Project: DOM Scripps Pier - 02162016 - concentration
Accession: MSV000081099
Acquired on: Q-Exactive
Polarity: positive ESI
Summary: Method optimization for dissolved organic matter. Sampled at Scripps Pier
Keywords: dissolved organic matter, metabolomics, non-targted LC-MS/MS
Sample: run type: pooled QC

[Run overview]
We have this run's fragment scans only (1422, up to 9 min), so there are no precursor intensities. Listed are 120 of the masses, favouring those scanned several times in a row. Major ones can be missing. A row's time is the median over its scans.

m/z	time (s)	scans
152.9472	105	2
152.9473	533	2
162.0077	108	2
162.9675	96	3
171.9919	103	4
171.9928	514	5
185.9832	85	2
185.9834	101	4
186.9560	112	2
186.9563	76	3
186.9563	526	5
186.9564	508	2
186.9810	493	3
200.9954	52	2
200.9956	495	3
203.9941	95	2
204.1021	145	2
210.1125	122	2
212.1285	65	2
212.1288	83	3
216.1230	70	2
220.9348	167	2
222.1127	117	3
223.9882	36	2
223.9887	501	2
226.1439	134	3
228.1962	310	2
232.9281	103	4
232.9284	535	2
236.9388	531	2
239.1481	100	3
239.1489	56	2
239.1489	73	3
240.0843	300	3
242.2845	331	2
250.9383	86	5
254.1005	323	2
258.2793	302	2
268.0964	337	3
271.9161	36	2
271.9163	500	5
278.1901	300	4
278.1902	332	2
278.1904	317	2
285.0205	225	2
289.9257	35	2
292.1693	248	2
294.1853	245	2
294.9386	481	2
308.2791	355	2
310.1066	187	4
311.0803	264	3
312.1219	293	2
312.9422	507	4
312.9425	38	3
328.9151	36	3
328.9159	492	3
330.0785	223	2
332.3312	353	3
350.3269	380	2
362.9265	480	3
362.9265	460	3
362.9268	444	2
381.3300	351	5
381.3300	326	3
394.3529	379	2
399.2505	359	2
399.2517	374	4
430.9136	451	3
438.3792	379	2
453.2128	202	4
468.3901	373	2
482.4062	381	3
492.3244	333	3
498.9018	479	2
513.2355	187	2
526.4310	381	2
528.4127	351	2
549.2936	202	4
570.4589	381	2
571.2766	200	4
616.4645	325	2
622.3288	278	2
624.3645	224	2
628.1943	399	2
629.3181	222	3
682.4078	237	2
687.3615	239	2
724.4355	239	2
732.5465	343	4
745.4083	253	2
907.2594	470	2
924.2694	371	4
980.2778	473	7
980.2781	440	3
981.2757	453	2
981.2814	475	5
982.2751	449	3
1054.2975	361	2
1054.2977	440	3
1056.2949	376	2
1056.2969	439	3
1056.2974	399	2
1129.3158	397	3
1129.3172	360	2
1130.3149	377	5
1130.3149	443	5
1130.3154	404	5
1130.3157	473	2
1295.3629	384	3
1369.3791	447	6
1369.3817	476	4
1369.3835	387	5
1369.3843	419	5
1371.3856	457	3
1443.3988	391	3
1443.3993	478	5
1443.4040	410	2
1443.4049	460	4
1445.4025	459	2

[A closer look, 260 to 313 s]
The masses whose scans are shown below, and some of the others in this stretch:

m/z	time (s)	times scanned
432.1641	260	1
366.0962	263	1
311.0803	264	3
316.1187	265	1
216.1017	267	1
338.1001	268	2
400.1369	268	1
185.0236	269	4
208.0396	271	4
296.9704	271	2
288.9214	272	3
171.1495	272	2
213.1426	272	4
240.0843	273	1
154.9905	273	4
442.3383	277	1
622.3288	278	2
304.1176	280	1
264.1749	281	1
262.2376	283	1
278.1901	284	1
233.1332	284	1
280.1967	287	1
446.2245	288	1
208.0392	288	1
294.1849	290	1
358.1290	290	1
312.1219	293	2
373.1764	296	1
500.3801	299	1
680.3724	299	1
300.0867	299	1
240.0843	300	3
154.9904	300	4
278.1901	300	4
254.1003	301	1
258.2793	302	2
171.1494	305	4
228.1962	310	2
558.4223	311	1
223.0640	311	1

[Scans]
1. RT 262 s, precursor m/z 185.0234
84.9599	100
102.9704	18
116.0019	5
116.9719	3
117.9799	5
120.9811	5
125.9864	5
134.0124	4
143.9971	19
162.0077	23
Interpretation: Probably not a sample metabolite as such: calcium adduct ion, CaC5H9N2O3+. (p = 0.93)

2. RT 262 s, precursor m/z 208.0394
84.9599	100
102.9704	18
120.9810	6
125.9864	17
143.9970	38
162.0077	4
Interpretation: Probably not a sample metabolite as such: calcium adduct ion, CaC7H10N3O2+. (p = 0.80)

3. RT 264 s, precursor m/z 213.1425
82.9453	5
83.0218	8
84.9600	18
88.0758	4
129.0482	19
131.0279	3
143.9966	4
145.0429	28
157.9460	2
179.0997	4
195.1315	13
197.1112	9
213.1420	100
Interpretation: Mass differences fit H2O to 195.1315.

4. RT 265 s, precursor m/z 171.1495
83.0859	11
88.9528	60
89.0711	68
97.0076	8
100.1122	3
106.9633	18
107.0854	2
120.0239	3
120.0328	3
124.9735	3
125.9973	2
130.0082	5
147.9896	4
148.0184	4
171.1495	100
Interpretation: Tentative composition C9H19N2O+. The call may need more than this one scan.

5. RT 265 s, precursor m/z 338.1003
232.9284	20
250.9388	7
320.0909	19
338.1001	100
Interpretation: The ion is C17H17NNaO5+. Another ion of the same compound would help confirm this.

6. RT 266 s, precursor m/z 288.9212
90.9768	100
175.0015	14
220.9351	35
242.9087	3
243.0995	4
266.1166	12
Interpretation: Reads as inorganic or metal-containing ion. (p = 0.80)

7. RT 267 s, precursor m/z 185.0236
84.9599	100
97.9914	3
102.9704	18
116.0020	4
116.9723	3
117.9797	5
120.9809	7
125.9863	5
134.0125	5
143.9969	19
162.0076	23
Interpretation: Probably not a sample metabolite as such: calcium adduct ion, CaC5H9N2O3+. (p = 0.93)

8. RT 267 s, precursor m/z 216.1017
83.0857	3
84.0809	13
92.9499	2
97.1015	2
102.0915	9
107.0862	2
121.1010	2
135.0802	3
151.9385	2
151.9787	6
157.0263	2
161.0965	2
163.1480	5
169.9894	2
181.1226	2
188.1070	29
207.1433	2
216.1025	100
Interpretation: C13H14NO2+; most likely C13H13NO2 as [M+H]+. No structure assigned. (p = 0.77).
Peak assignments:
  216.1025: C13H14NO2+ (precursor)
  188.1070: C12H14NO+
  161.0965: C11H13O+
  135.0802: C9H11O+
  107.0862: C8H11+
  84.0809: C5H10N+

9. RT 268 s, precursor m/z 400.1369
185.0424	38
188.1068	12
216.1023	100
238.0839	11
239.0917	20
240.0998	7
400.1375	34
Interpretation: C19H23NNaO7+; most likely C19H23NO7 as [M+Na]+. No structure assigned. (p = 0.85).
Peak assignments:
  400.1375: C19H23NNaO7+ (precursor)
  240.0998: C13H15NNaO2+
  239.0917: C12H15O5+
  238.0839: C13H13NNaO2+
  216.1023: C13H14NO2+
  188.1068: C12H14NO+
  185.0424: C6H10NaO5+

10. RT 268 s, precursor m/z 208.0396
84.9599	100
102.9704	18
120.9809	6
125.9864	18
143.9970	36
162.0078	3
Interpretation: Probably not a sample metabolite as such: calcium adduct ion, CaC7H10N3O2+. (p = 0.80)

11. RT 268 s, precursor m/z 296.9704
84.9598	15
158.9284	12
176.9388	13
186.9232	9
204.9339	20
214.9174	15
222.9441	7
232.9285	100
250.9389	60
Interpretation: Reads as inorganic or metal-containing ion. (p = 0.80)

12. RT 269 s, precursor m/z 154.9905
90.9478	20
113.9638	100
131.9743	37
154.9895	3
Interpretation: Reads as inorganic or metal-containing ion. (p = 0.80)

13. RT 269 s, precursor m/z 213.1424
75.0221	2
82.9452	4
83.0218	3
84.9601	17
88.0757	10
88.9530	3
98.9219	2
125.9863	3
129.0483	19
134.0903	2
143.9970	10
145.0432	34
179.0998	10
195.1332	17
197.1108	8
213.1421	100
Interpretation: Mass differences fit H2O to 195.1332.

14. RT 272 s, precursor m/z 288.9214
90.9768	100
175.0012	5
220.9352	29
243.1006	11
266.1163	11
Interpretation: Reads as inorganic or metal-containing ion. This scan alone may not settle the call. (p = 0.78)

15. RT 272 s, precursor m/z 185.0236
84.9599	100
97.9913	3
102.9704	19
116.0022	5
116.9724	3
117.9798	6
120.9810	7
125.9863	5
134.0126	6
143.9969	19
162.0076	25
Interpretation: Probably not a sample metabolite as such: calcium adduct ion, CaC5H9N2O3+. (p = 0.93)

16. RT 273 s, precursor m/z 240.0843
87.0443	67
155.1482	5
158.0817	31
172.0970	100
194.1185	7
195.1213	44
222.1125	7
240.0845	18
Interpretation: No confident match or formula.

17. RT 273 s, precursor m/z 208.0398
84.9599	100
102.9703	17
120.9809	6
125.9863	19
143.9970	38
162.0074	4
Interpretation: Probably not a sample metabolite as such: calcium adduct ion, CaC7H10N3O2+. (p = 0.80)

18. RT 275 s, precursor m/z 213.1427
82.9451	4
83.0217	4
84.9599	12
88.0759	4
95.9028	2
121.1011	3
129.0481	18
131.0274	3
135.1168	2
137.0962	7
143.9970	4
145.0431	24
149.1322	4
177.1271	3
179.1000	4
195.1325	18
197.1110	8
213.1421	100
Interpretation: Mass differences fit H2O to 195.1325.

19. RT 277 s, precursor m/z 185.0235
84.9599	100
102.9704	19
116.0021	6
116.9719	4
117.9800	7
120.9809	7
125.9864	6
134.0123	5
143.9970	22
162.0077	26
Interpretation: Probably not a sample metabolite as such: calcium adduct ion, CaC5H9N2O3+. (p = 0.93)

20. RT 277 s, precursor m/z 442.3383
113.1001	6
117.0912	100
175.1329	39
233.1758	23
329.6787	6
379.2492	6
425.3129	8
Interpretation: Likely PPG (7), CC(O)COC(C)COC(C)COC(C)COC(C)COC(C)COC(C)CO (C21H44O8, [M+NH4]+). (p = 0.74).
Candidates for C21H44O8 [M+NH4]+, with the chance of each:
  PPG (7), CC(O)COC(C)COC(C)COC(C)COC(C)COC(C)COC(C)CO 0.74
  CC(O)COCC(C)OCC(C)OCC(C)OCC(C)OCC(C)OCC(C)O 0.04
  something else 0.22
Peak assignments:
  425.3129: C21H45O8+
  233.1758: C12H25O4+
  175.1329: C9H19O3+
  117.0912: C6H13O2+

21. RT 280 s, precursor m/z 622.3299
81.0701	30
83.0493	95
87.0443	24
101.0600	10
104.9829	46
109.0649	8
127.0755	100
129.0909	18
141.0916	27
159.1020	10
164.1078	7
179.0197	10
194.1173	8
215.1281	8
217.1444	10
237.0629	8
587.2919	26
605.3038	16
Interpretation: Mass differences fit NH3 to 605.3038, H2O + NH3 to 587.2919.

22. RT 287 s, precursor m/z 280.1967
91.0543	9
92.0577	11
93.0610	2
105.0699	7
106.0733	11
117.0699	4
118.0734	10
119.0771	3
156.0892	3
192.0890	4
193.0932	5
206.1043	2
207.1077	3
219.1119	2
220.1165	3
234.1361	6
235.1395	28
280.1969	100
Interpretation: Tentative composition C20H24N+. What was isolated is the M+2 isotope of that ion.

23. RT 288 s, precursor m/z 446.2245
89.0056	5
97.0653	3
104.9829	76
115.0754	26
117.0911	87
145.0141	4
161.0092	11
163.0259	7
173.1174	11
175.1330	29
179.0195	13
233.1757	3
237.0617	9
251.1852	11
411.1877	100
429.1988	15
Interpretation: Tentative composition C18H40NO7S2+. (p = 0.79).
Peak assignments:
  429.1988: C18H37O7S2+
  411.1877: C18H35O6S2+
  251.1852: C12H27O5+
  237.0617: C9H17O3S2+
  175.1330: C9H19O3+
  173.1174: C9H17O3+
  117.0911: C6H13O2+
  115.0754: C6H11O2+
  89.0056: C3H5OS+

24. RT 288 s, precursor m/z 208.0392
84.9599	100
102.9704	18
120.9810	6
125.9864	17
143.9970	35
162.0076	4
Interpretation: Probably not a sample metabolite as such: calcium adduct ion, CaC7H10N3O2+. (p = 0.80)

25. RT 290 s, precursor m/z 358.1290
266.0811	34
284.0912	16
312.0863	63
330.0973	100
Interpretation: C19H20NO6+; most likely C19H19NO6 as [M+H]+. No structure assigned. (p = 0.87).
Candidates for C19H19NO6 [M+H]+, with the chance of each:
  CCOC(=O)c1cn2c(cc1=O)-c1cc3c(cc1CC2)OCC(O)CO3 0.10
  something else 0.90
Peak assignments:
  330.0973: C17H16NO6+
  312.0863: C17H14NO5+
  284.0912: C16H14NO4+
  266.0811: C16H12NO3+

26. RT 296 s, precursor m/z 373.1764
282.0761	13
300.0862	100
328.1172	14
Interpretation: Formula candidates: C20H25N2O5+, score 0.22.

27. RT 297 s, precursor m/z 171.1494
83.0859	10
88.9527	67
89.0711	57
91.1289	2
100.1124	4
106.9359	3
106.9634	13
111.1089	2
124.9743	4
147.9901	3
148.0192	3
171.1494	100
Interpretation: C9H19N2O+; most likely C9H18N2O as [M+H]+. No structure assigned.

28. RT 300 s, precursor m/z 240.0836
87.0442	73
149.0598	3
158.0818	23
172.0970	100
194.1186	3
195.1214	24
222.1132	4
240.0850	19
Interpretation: Not annotated.

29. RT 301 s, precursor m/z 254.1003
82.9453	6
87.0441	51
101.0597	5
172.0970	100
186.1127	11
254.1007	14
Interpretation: [M+Na]+ of C10H17NO5; best candidate, uncertain: 2-[acetyl(2-acetyloxyethyl)amino]ethyl acetate, CC(=O)OCCN(CCOC(C)=O)C(C)=O. (p = 0.65). Likely class: Carboxylic acids and derivatives.
Candidates for C10H17NO5 [M+Na]+, with the chance of each:
  2-[acetyl(2-acetyloxyethyl)amino]ethyl acetate, CC(=O)OCCN(CCOC(C)=O)C(C)=O 0.65
  something else 0.35
Peak assignments:
  254.1007: C10H17NNaO5+ (precursor)
  186.1127: C9H16NO3+
  172.0970: C8H14NO3+
  101.0597: C5H9O2+
  87.0441: C4H7O2+

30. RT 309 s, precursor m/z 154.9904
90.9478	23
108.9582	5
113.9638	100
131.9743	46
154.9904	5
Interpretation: Reads as inorganic or metal-containing ion. (p = 0.80)

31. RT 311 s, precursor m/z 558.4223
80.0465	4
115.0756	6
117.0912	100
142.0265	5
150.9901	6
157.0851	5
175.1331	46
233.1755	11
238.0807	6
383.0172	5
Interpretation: [M+NH4]+ of C27H56O10; best candidate, uncertain: PPG (9), CC(O)COC(C)COC(C)COC(C)COC(C)COC(C)COC(C)COC(C)COC(C)CO. (p = 0.65). Likely class: Organooxygen compounds.
Candidates for C27H56O10 [M+NH4]+, with the chance of each:
  PPG (9), CC(O)COC(C)COC(C)COC(C)COC(C)COC(C)COC(C)COC(C)COC(C)CO 0.65
  something else 0.35
Peak assignments:
  233.1755: C12H25O4+
  175.1331: C9H19O3+
  157.0851: C8H13O3+
  117.0912: C6H13O2+
  115.0756: C6H11O2+

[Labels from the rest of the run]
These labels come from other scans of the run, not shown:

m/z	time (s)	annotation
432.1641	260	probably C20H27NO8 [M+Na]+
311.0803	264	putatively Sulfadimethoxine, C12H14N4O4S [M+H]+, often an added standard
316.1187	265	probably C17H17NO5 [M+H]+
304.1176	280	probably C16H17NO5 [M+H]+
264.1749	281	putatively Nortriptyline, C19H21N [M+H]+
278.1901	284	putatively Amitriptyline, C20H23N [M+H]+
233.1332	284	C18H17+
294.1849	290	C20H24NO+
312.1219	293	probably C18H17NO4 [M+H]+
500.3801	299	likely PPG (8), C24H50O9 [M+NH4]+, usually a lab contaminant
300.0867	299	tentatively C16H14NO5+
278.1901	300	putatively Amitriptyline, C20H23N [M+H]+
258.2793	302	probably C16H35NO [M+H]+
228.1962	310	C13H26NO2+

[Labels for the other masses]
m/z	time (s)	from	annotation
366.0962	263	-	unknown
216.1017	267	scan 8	probably C13H13NO2 [M+H]+
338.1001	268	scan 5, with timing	probably [M+Na]+ of the molecule that gives 316.1187 (C17H17NO5)
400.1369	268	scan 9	probably C19H23NO7 [M+Na]+
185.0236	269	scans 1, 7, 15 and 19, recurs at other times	probably a calcium adduct ion (perhaps background, or a peak's tail)
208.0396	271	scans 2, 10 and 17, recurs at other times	probably a calcium adduct ion (perhaps background, or a peak's tail)
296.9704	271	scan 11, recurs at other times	probably an inorganic or metal-containing ion (perhaps background, or a peak's tail)
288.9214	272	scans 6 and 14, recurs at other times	probably an inorganic or metal-containing ion (perhaps background, or a peak's tail)
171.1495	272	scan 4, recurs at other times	tentatively C9H19N2O+ (perhaps background, or a peak's tail)
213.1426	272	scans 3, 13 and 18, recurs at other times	unknown (perhaps background, or a peak's tail)
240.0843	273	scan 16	unknown
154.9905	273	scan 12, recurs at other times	probably an inorganic or metal-containing ion (perhaps background, or a peak's tail)
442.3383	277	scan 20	likely PPG (7), C21H44O8 [M+NH4]+, usually a lab contaminant
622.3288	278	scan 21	unknown
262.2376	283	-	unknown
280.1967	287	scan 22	perhaps an isotope peak of C20H24N+
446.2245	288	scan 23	tentatively C18H40NO7S2+
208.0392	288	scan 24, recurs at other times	probably a calcium adduct ion (perhaps background, or a peak's tail)
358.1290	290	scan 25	probably C19H19NO6 [M+H]+
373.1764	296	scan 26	unknown
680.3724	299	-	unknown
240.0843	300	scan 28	unknown
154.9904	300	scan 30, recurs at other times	probably an inorganic or metal-containing ion (perhaps background, or a peak's tail)
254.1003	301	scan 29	tentatively 2-[acetyl(2-acetyloxyethyl)amino]ethyl acetate, C10H17NO5 [M+Na]+, usually a lab contaminant
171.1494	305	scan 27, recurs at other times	probably C9H18N2O [M+H]+ (perhaps background, or a peak's tail)
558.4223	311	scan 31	tentatively PPG (9), C27H56O10 [M+NH4]+, usually a lab contaminant
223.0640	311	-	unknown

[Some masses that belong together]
- At 265 s, 2 masses probably come from one molecule, C17H17NO5: 316.1187 [M+H]+ and 338.1001 [M+Na]+.